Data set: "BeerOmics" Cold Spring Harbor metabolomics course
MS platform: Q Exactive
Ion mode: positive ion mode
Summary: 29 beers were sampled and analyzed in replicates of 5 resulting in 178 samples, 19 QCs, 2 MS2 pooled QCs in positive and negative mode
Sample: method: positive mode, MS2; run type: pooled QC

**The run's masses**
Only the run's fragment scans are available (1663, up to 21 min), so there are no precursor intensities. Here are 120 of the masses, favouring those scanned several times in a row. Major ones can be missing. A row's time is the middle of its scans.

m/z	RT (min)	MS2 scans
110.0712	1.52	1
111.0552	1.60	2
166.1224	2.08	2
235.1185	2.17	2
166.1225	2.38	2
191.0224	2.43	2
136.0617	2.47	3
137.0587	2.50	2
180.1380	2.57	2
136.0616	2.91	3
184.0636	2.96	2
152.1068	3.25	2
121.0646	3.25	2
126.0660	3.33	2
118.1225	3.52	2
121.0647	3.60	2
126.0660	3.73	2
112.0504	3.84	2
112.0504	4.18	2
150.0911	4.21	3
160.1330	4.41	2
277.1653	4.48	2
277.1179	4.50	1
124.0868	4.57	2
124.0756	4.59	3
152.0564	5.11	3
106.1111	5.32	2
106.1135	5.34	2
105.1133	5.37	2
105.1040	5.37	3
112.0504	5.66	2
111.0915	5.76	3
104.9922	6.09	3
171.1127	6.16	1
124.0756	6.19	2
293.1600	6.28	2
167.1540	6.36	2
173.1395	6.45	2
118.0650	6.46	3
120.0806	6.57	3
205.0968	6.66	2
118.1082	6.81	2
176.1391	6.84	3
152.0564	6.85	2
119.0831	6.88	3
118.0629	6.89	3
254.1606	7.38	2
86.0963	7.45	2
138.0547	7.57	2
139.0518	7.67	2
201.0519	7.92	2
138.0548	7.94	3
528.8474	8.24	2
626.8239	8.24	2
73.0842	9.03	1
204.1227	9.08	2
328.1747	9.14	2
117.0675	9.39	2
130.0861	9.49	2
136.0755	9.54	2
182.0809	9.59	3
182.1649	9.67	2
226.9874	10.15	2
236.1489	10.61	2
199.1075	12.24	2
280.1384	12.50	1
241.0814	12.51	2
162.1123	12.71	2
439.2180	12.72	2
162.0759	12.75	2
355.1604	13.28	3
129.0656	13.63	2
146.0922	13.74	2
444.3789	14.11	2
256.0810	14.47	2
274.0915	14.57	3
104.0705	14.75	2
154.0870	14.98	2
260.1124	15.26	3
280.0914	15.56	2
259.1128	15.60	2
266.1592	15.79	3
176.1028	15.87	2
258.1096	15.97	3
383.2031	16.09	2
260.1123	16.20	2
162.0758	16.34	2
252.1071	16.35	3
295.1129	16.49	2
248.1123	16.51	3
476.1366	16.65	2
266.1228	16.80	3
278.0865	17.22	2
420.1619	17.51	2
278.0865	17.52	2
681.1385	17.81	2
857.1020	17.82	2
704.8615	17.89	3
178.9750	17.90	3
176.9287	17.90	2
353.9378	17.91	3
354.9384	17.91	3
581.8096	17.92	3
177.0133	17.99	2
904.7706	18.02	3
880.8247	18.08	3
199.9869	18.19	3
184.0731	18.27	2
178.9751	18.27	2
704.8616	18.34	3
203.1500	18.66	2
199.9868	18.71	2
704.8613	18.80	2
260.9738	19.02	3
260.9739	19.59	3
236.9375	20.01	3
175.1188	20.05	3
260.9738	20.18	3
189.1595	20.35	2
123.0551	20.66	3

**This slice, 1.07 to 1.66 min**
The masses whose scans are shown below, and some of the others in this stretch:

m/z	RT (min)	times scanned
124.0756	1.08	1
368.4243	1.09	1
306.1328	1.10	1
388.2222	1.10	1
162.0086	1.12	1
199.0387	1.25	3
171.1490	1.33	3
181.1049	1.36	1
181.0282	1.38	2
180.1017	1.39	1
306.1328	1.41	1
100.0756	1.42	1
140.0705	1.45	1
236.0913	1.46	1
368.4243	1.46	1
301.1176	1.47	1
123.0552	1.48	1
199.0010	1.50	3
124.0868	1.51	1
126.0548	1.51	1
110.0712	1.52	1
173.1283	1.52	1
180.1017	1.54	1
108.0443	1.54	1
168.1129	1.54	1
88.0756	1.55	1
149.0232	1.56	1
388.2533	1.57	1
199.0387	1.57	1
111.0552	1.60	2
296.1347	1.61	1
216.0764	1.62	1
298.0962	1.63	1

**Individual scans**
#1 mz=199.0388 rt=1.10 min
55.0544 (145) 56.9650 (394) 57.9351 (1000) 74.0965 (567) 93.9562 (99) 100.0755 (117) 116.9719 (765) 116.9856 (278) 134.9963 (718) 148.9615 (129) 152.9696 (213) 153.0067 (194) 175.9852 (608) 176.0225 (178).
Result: Likely inorganic or metal-containing ion.

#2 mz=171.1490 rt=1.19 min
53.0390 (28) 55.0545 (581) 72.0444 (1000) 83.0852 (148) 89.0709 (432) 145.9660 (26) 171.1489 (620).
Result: [M+H]+ of C9H18N2O, probably 3-Cyclohexyl-1,1-dimethylurea, CN(C)C(=O)NC1CCCCC1.
Chance of each structure for C9H18N2O [M+H]+: 3-Cyclohexyl-1,1-dimethylurea, CN(C)C(=O)NC1CCCCC1 (0.71); not listed (0.29)
Assigned peaks: 55.0545 C4H7+; 72.0444 C3H6NO+ (loss of C6H13N); 83.0852 C6H11+ from *C1CCCCC1; 89.0709 C3H9N2O+ (loss of C6H10); 171.1489 precursor

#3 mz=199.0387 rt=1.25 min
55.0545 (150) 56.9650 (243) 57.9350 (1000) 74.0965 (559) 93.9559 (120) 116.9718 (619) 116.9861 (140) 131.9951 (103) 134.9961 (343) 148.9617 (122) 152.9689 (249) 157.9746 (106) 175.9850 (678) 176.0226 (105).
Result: Likely inorganic or metal-containing ion.

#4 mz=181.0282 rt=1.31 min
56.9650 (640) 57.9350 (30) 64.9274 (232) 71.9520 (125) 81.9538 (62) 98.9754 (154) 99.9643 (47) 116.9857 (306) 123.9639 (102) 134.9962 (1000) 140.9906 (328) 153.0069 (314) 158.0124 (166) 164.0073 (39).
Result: Likely calcium adduct ion: CaC6H9N2O2+.

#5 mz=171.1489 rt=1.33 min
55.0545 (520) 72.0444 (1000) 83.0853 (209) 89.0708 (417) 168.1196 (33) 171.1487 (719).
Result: Likely formula C9H18N2O ([M+H]+, ion C9H19N2O+).
Chance of each structure for C9H18N2O [M+H]+: 3-Cyclohexyl-1,1-dimethylurea, CN(C)C(=O)NC1CCCCC1 (0.26); not listed (0.74)
Assigned peaks: 55.0545 C4H7+; 72.0444 C3H6NO+ (loss of C6H13N); 83.0853 C6H11+ (loss of C3H8N2O); 89.0708 C3H9N2O+ (loss of C6H10); 171.1487 precursor

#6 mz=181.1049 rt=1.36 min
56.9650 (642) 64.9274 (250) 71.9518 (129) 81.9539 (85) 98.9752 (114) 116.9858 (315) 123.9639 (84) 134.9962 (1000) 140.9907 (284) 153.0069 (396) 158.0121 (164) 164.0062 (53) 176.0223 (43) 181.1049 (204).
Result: Composition C10H14NO2+; not identified further. The selected precursor is its M+1 isotope peak.

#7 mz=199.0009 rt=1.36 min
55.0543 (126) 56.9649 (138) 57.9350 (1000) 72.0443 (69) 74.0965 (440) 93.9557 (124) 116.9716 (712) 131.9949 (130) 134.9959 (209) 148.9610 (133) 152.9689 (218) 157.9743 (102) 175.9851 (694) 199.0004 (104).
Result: Likely inorganic or metal-containing ion.

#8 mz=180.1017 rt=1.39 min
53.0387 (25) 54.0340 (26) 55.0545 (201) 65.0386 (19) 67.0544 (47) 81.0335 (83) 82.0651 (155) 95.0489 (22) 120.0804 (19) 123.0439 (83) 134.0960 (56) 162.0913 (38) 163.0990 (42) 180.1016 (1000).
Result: Likely formula C10H13NO2 ([M+H]+, ion C10H14NO2+).
Chance of each structure for C10H13NO2 [M+H]+: OCc1ccc(C2=NCCCC2)o1 (in silico) (0.19); not listed (0.81)
Assigned peaks: 53.0387 C4H5+; 54.0340 C3H4N+; 55.0545 C4H7+; 65.0386 C5H5+; 67.0544 C5H7+; 81.0335 C5H5O+ (loss of C5H9NO); 82.0651 C5H8N+ (loss of C5H6O2); 95.0489 C6H7O+ (loss of C4H7NO); 120.0804 C8H10N+ (loss of C2H4O2); 123.0439 C7H7O2+ (loss of C3H7N); 134.0960 C9H12N+ (loss of CH2O2); 162.0913 C10H12NO+ (loss of H2O); 163.0990 C10H13NO+•; 180.1016 precursor

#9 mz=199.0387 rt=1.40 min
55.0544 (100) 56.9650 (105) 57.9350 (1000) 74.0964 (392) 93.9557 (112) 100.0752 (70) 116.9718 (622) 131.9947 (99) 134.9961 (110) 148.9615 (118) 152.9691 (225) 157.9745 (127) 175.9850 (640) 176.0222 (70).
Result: Likely inorganic or metal-containing ion.

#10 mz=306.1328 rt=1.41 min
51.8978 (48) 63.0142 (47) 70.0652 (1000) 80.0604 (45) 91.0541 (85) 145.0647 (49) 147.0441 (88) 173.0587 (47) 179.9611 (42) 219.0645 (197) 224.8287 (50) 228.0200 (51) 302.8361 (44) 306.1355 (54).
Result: Tentative formulas, best first: C16H20NO5+ 0.82. Under C16H20NO5+: fragment formulas: 219.0645 C12H11O4+, 173.0587 C11H9O2+, 147.0441 C9H7O2+, 145.0647 C10H9O+, 91.0541 C7H7+, 70.0652 C4H8N+.

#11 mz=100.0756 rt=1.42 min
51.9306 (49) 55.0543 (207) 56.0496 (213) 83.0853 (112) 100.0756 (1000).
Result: Composition C5H10NO+; not identified further.
Chance of each structure for C5H11NO2 [M+H-H2O]+: 5-aminopentanoate, NCCCCC(=O)O (0.27); not listed (0.73)
Assigned peaks: 55.0543 C4H7+ (loss of CH3NO); 56.0496 C3H6N+ (loss of C2H4O); 100.0756 precursor

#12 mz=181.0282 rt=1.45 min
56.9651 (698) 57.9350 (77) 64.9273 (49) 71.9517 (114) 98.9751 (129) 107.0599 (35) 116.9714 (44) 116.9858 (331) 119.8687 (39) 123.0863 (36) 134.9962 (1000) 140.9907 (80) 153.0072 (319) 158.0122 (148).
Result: Likely calcium adduct ion: CaC6H9N2O2+.

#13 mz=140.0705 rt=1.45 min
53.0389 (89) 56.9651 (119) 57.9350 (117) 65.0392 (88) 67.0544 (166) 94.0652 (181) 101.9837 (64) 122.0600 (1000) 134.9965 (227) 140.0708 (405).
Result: Likely formula C7H9NO2 ([M+H]+, ion C7H10NO2+).
Chance of each structure for C7H9NO2 [M+H]+: 6-(2-hydroxyethyl)pyridin-3-ol, OCCc1ccc(O)cn1 (0.17); 2-(Hydroxymethyl)-6-methylpyridin-3-ol, Cc1ccc(O)c(CO)n1 (0.15); not listed (0.68)
Assigned peaks: 53.0389 C4H5+ (loss of C3H5NO2); 65.0392 C5H5+ (loss of C2H5NO2); 67.0544 C5H7+ (loss of C2H3NO2); 94.0652 C6H8N+ (loss of CH2O2); 122.0600 C7H8NO+ (loss of H2O); 140.0708 precursor

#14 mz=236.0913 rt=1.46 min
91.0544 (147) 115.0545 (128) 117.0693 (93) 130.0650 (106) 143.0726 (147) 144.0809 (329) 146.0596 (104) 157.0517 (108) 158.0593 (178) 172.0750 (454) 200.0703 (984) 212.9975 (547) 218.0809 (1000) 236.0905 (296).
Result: Likely formula C12H13NO4 ([M+H]+, ion C12H14NO4+).
Assigned peaks: 91.0544 C7H7+; 115.0545 C9H7+; 117.0693 C9H9+; 130.0650 C9H8N+; 143.0726 C10H9N+•; 144.0809 C10H10N+ (loss of C2H4O4); 146.0596 C9H8NO+ (loss of C3H6O3); 157.0517 C10H7NO+•; 158.0593 C10H8NO+ (loss of C2H6O3); 172.0750 C11H10NO+ (loss of CH2O2 + H2O); 200.0703 C12H10NO2+ (loss of 2 H2O); 218.0809 C12H12NO3+ (loss of H2O); 236.0905 precursor

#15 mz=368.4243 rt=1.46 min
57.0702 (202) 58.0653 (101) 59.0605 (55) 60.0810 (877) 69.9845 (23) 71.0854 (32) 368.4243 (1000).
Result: Composition C25H54N+; not identified further. Likely class: Organonitrogen compounds.
Assigned peaks: 57.0702 C4H9+; 58.0653 C3H8N+; 60.0810 C3H10N+; 368.4243 precursor

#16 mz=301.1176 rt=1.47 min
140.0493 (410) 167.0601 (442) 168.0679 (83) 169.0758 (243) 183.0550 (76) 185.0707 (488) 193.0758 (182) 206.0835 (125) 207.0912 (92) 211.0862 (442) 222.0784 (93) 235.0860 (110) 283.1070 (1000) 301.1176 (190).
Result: [M+H]+ of C16H16N2O4; best candidate, uncertain: 3,4,5-trihydroxy-1-(9H-pyrido[3,4-b]indol-1-yl)pentan-1-one, O=C(CC(O)C(O)CO)c1nccc2c1[nH]c1ccccc12. Likely class: Harmala alkaloids.
Chance of each structure for C16H16N2O4 [M+H]+: 3,4,5-trihydroxy-1-(9H-pyrido[3,4-b]indol-1-yl)pentan-1-one, O=C(CC(O)C(O)CO)c1nccc2c1[nH]c1ccccc12 (0.55); not listed (0.45)
Assigned peaks: 140.0493 C10H6N+; 167.0601 C11H7N2+; 169.0758 C11H9N2+; 183.0550 C11H7N2O+; 185.0707 C11H9N2O+; 193.0758 C13H9N2+; 206.0835 C14H10N2+•; 207.0912 C14H11N2+ (loss of C2H6O4); 211.0862 C13H11N2O+ (loss of C3H6O3); 235.0860 C15H11N2O+; 283.1070 C16H15N2O3+ (loss of H2O); 301.1176 precursor

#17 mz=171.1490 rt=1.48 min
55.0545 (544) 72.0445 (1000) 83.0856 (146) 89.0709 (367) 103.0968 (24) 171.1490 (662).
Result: Likely formula C9H18N2O ([M+H]+, ion C9H19N2O+).
Chance of each structure for C9H18N2O [M+H]+: 3-Cyclohexyl-1,1-dimethylurea, CN(C)C(=O)NC1CCCCC1 (0.26); not listed (0.74)
Assigned peaks: 55.0545 C4H7+; 72.0445 C3H6NO+ (loss of C6H13N); 83.0856 C6H11+ (loss of C3H8N2O); 89.0709 C3H9N2O+ (loss of C6H10); 171.1490 precursor

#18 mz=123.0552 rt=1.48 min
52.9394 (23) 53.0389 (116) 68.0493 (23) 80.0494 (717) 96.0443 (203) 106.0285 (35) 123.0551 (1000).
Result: [M+H]+ of Nicotinamide (C6H6N2O); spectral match. NC(=O)c1cccnc1 No standard was run, so an isomer is possible. (Pyridines and derivatives).
Assigned peaks: 53.0389 C4H5+ (loss of C2H2N2O); 68.0493 C4H6N+ (loss of C2HNO); 80.0494 C5H6N+ (loss of HNCO); 96.0443 C5H6NO+ (loss of HCN); 106.0285 C6H4NO+ (loss of NH3); 123.0551 precursor

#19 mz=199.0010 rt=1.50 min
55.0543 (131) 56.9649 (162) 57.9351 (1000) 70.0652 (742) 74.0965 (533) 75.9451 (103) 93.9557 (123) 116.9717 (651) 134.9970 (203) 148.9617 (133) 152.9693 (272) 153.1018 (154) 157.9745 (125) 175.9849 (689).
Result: Likely inorganic or metal-containing ion.

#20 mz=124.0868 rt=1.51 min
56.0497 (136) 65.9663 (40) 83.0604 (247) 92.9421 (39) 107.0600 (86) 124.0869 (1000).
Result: Composition C6H10N3+; not identified further.
Assigned peaks: 56.0497 C3H6N+ (loss of C3H4N2); 83.0604 C4H7N2+ (loss of C2H3N); 107.0600 C6H7N2+ (loss of NH3); 124.0869 precursor

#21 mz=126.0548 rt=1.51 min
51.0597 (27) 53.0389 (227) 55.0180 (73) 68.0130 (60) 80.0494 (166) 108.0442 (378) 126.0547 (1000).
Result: Composition C6H8NO2+; not identified further. Likely class: Pyridines and derivatives.
Assigned peaks: 53.0389 C4H5+ (loss of C2H3NO2); 55.0180 C3H3O+ (loss of C3H5NO); 68.0130 C3H2NO+ (loss of C3H6O); 80.0494 C5H6N+ (loss of CH2O2); 108.0442 C6H6NO+ (loss of H2O); 126.0547 precursor

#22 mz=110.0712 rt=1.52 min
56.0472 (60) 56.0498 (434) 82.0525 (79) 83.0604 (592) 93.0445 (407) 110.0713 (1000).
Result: Likely formula C5H7N3 ([M+H]+, ion C5H8N3+).
Chance of each structure for C5H7N3 [M+H]+: 2,3-Diaminopyridine, Nc1cccnc1N (0.07); 2,4-diaminopyridine, Nc1ccnc(N)c1 (0.06); 3,4-diaminopyridine, N=c1cc[nH]cc1N (0.04); not listed (0.83)
Assigned peaks: 56.0498 C3H6N+ (loss of C2H2N2); 83.0604 C4H7N2+ (loss of HCN); 93.0445 C5H5N2+ (loss of NH3); 110.0713 precursor

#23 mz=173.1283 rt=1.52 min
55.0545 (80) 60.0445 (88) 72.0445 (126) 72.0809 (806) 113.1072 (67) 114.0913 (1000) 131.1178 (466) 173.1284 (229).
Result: Putatively N-(4-acetamidobutyl)acetamide (C8H16N2O2, [M+H]+): CC(=O)NCCCCNC(C)=O. Belongs to Organic acids and derivatives / Carboxylic acids and derivatives.
Assigned peaks: 55.0545 C4H7+; 60.0445 C2H6NO+; 72.0445 C3H6NO+; 72.0809 C4H10N+; 113.1072 C6H13N2+ (loss of C2H4O2); 114.0913 C6H12NO+ from *CCCCNC(C)=O; 131.1178 C6H15N2O+ (loss of C2H2O); 173.1284 precursor

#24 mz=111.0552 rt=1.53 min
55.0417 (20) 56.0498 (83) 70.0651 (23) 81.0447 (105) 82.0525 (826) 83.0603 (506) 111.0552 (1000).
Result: [M+H]+ of C5H6N2O, probably Imidazole-4-acetaldehyde, O=CCc1c[nH]cn1. Likely class: Azoles.
Chance of each structure for C5H6N2O [M+H]+: Imidazole-4-acetaldehyde, O=CCc1c[nH]cn1 (0.82); not listed (0.18)
Assigned peaks: 56.0498 C3H6N+ (loss of C2HNO); 81.0447 C4H5N2+ (loss of CH2O); 83.0603 C4H7N2+ (loss of CO); 111.0552 precursor

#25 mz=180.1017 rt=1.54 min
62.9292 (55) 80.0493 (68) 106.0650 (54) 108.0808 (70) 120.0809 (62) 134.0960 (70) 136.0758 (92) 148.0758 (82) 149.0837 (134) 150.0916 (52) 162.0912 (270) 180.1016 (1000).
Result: Likely formula C10H13NO2 ([M+H]+, ion C10H14NO2+).
Chance of each structure for C10H13NO2 [M+H]+: Maltoxazine, O=C1CCC2=C1N1CCCC1OC2 (0.11); O=C1CCCn2c(CCO)ccc21 (in silico) (0.06); not listed (0.83)
Assigned peaks: 80.0493 C5H6N+; 106.0650 C7H8N+ (loss of C3H6O2); 108.0808 C7H10N+ (loss of C3H4O2); 120.0809 C8H10N+ (loss of C2H4O2); 134.0960 C9H12N+ (loss of CH2O2); 136.0758 C8H10NO+ (loss of C2H4O); 148.0758 C9H10NO+ (loss of CH4O); 149.0837 C9H11NO+•; 150.0916 C9H12NO+ (loss of CH2O); 162.0912 C10H12NO+ (loss of H2O); 180.1016 precursor

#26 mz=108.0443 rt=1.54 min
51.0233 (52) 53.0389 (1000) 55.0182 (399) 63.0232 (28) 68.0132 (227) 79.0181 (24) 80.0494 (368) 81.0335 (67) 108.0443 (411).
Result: Best ion formula, uncertain: C6H6NO+.
Assigned peaks: 51.0233 C4H3+ (loss of C2H3NO); 53.0389 C4H5+ (loss of C2HNO); 55.0182 C3H3O+ (loss of C3H3N); 68.0132 C3H2NO+ (loss of C3H4); 80.0494 C5H6N+ (loss of CO); 81.0335 C5H5O+ (loss of HCN); 108.0443 precursor

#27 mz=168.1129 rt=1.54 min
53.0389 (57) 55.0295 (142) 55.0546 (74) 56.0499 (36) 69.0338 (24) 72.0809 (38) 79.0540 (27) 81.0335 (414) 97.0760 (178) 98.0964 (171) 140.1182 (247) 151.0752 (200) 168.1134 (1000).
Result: Likely formula C8H13N3O ([M+H]+, ion C8H14N3O+).
Assigned peaks: 53.0389 C4H5+; 55.0295 C2H3N2+; 55.0546 C4H7+; 56.0499 C3H6N+; 69.0338 C4H5O+ (loss of C4H9N3); 72.0809 C4H10N+ (loss of C4H4N2O); 79.0540 C6H7+ (loss of C2H7N3O); 81.0335 C5H5O+ (loss of C3H9N3); 97.0760 C5H9N2+ (loss of C3H5NO); 98.0964 C6H12N+ (loss of C2H2N2O); 140.1182 C7H14N3+ (loss of CO); 168.1134 precursor

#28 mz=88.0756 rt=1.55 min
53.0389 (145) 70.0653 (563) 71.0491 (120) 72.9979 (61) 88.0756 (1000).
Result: Likely formula C4H9NO ([M+H]+, ion C4H10NO+).
Chance of each structure for C4H9NO [M+H]+: 3-iminobutan-2-ol, CC(=N)C(C)O (0.07); 4-iminobutan-2-ol, CC(O)CC=N (0.07); 4-iminobutan-1-ol, N=CCCCO (0.05); not listed (0.81)
Assigned peaks: 53.0389 C4H5+ (loss of H2O + NH3); 70.0653 C4H8N+ (loss of H2O); 71.0491 C4H7O+ (loss of NH3); 88.0756 precursor

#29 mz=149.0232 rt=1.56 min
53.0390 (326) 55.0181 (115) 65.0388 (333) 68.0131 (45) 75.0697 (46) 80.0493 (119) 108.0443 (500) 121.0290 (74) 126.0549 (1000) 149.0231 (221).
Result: Composition C8H5O3+; not identified further. Much of the strong signal is not assigned to this ion.

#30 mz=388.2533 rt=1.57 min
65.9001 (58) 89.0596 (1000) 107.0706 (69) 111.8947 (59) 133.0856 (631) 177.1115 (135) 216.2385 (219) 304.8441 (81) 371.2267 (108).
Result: [M+NH4]+ of C16H34O9, probably Octaethylene glycol, OCCOCCOCCOCCOCCOCCOCCOCCO. Likely class: Organooxygen compounds.
Chance of each structure for C16H34O9 [M+NH4]+: Octaethylene glycol, OCCOCCOCCOCCOCCOCCOCCOCCO (0.89); not listed (0.11)
Assigned peaks: 89.0596 C4H9O2+ from *CCOCCO; 107.0706 C4H11O3+ from *OCCOCCO; 133.0856 C6H13O3+ from *CCOCCOCCO; 177.1115 C8H17O4+ from *CCOCCOCCOCCO; 371.2267 C16H35O9+ (loss of NH3)

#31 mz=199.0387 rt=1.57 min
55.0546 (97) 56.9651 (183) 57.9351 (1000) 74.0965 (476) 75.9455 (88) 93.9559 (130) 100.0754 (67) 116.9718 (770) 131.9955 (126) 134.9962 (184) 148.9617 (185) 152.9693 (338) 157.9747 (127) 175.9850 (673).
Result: Likely inorganic or metal-containing ion.

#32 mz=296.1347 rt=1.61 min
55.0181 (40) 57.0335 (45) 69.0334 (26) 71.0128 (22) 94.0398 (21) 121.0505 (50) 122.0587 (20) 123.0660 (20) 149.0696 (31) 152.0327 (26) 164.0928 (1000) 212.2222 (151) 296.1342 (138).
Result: Level 2: N6,N6-Dimethyladenosine | C12H17N5O4 | [M+H]+ | CN(C)c1ncnc2c1ncn2C1OC(CO)C(O)C1O. Belongs to Purine nucleosides.
Assigned peaks: 55.0181 C3H3O+; 57.0335 C3H5O+; 69.0334 C4H5O+; 71.0128 C3H3O2+; 94.0398 C4H4N3+; 121.0505 C5H5N4+; 164.0928 C7H10N5+ from *n1cnc2c(N(C)C)ncnc21; 296.1342 precursor

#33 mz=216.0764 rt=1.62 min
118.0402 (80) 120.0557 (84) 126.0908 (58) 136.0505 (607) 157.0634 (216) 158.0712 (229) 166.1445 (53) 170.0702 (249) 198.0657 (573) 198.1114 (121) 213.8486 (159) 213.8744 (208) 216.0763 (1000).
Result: Likely formula C11H9N3O2 ([M+H]+, ion C11H10N3O2+).
Chance of each structure for C11H9N3O2 [M+H]+: OCc1ccc(-c2ncnc3[nH]ccc23)o1 (in silico) (0.17); not listed (0.83)
Assigned peaks: 118.0402 C6H4N3+ (loss of C5H6O2); 120.0557 C6H6N3+ (loss of C5H4O2); 136.0505 C6H6N3O+ (loss of C5H4O); 157.0634 C9H7N3+•; 158.0712 C9H8N3+ (loss of C2H2O2); 170.0702 C10H8N3+ (loss of CH2O2); 198.0657 C11H8N3O+ (loss of H2O); 216.0763 precursor

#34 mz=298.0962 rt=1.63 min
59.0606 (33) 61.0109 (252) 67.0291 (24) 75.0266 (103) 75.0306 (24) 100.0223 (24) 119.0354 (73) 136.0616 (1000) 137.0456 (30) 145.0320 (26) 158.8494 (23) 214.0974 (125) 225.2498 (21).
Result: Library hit: 5'-methylthioadenosine; C11H15N5O3S; [M+H]+; CSCC1OC(n2cnc3c(N)ncnc32)C(O)C1O. Isomers are not excluded. Class: Nucleosides, nucleotides, and analogues / 5-deoxyribonucleosides.
Assigned peaks: 61.0109 C2H5S+; 75.0266 C3H7S+; 119.0354 C5H3N4+; 136.0616 C5H6N5+ protonated adenine; 137.0456 C5H5N4O+

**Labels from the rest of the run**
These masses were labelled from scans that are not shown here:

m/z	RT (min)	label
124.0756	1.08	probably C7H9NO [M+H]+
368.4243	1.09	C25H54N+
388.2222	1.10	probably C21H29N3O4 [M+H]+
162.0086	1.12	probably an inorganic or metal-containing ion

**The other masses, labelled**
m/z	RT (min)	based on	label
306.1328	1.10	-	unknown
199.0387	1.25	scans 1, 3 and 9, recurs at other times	probably an inorganic or metal-containing ion (perhaps background, or a peak's tail)
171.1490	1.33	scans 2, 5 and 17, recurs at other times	likely 3-Cyclohexyl-1,1-dimethylurea, C9H18N2O [M+H]+ (perhaps background, or a peak's tail)
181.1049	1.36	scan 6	perhaps an isotope peak of C10H14NO2+
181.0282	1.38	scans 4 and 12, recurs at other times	probably a calcium adduct ion (perhaps background, or a peak's tail)
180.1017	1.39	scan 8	probably C10H13NO2 [M+H]+
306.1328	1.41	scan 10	unknown
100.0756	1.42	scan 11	C5H10NO+
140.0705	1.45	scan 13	probably C7H9NO2 [M+H]+
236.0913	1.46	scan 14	probably C12H13NO4 [M+H]+
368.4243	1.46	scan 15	C25H54N+
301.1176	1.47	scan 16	tentatively 3,4,5-trihydroxy-1-(9H-pyrido[3,4-b]indol-1-yl)pentan-1-one, C16H16N2O4 [M+H]+
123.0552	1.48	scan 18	putatively Nicotinamide, C6H6N2O [M+H]+
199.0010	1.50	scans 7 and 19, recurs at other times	probably an inorganic or metal-containing ion (perhaps background, or a peak's tail)
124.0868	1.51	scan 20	C6H10N3+
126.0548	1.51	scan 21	C6H8NO2+
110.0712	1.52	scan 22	probably C5H7N3 [M+H]+
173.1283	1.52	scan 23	putatively N-(4-acetamidobutyl)acetamide, C8H16N2O2 [M+H]+
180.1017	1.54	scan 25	probably C10H13NO2 [M+H]+
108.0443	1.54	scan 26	tentatively C6H6NO+
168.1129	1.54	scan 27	probably C8H13N3O [M+H]+
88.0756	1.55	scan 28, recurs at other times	probably C4H9NO [M+H]+ (perhaps background, or a peak's tail)
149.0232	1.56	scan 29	probably C8H5O3+ (the spectrum may be mixed)
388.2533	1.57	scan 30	likely Octaethylene glycol, C16H34O9 [M+NH4]+, usually a lab contaminant
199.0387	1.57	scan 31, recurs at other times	probably an inorganic or metal-containing ion (perhaps background, or a peak's tail)
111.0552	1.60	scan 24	likely Imidazole-4-acetaldehyde, C5H6N2O [M+H]+
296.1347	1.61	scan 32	putatively N6,N6-Dimethyladenosine, C12H17N5O4 [M+H]+
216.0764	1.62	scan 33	probably C11H9N3O2 [M+H]+
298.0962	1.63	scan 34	putatively 5'-methylthioadenosine, C11H15N5O3S [M+H]+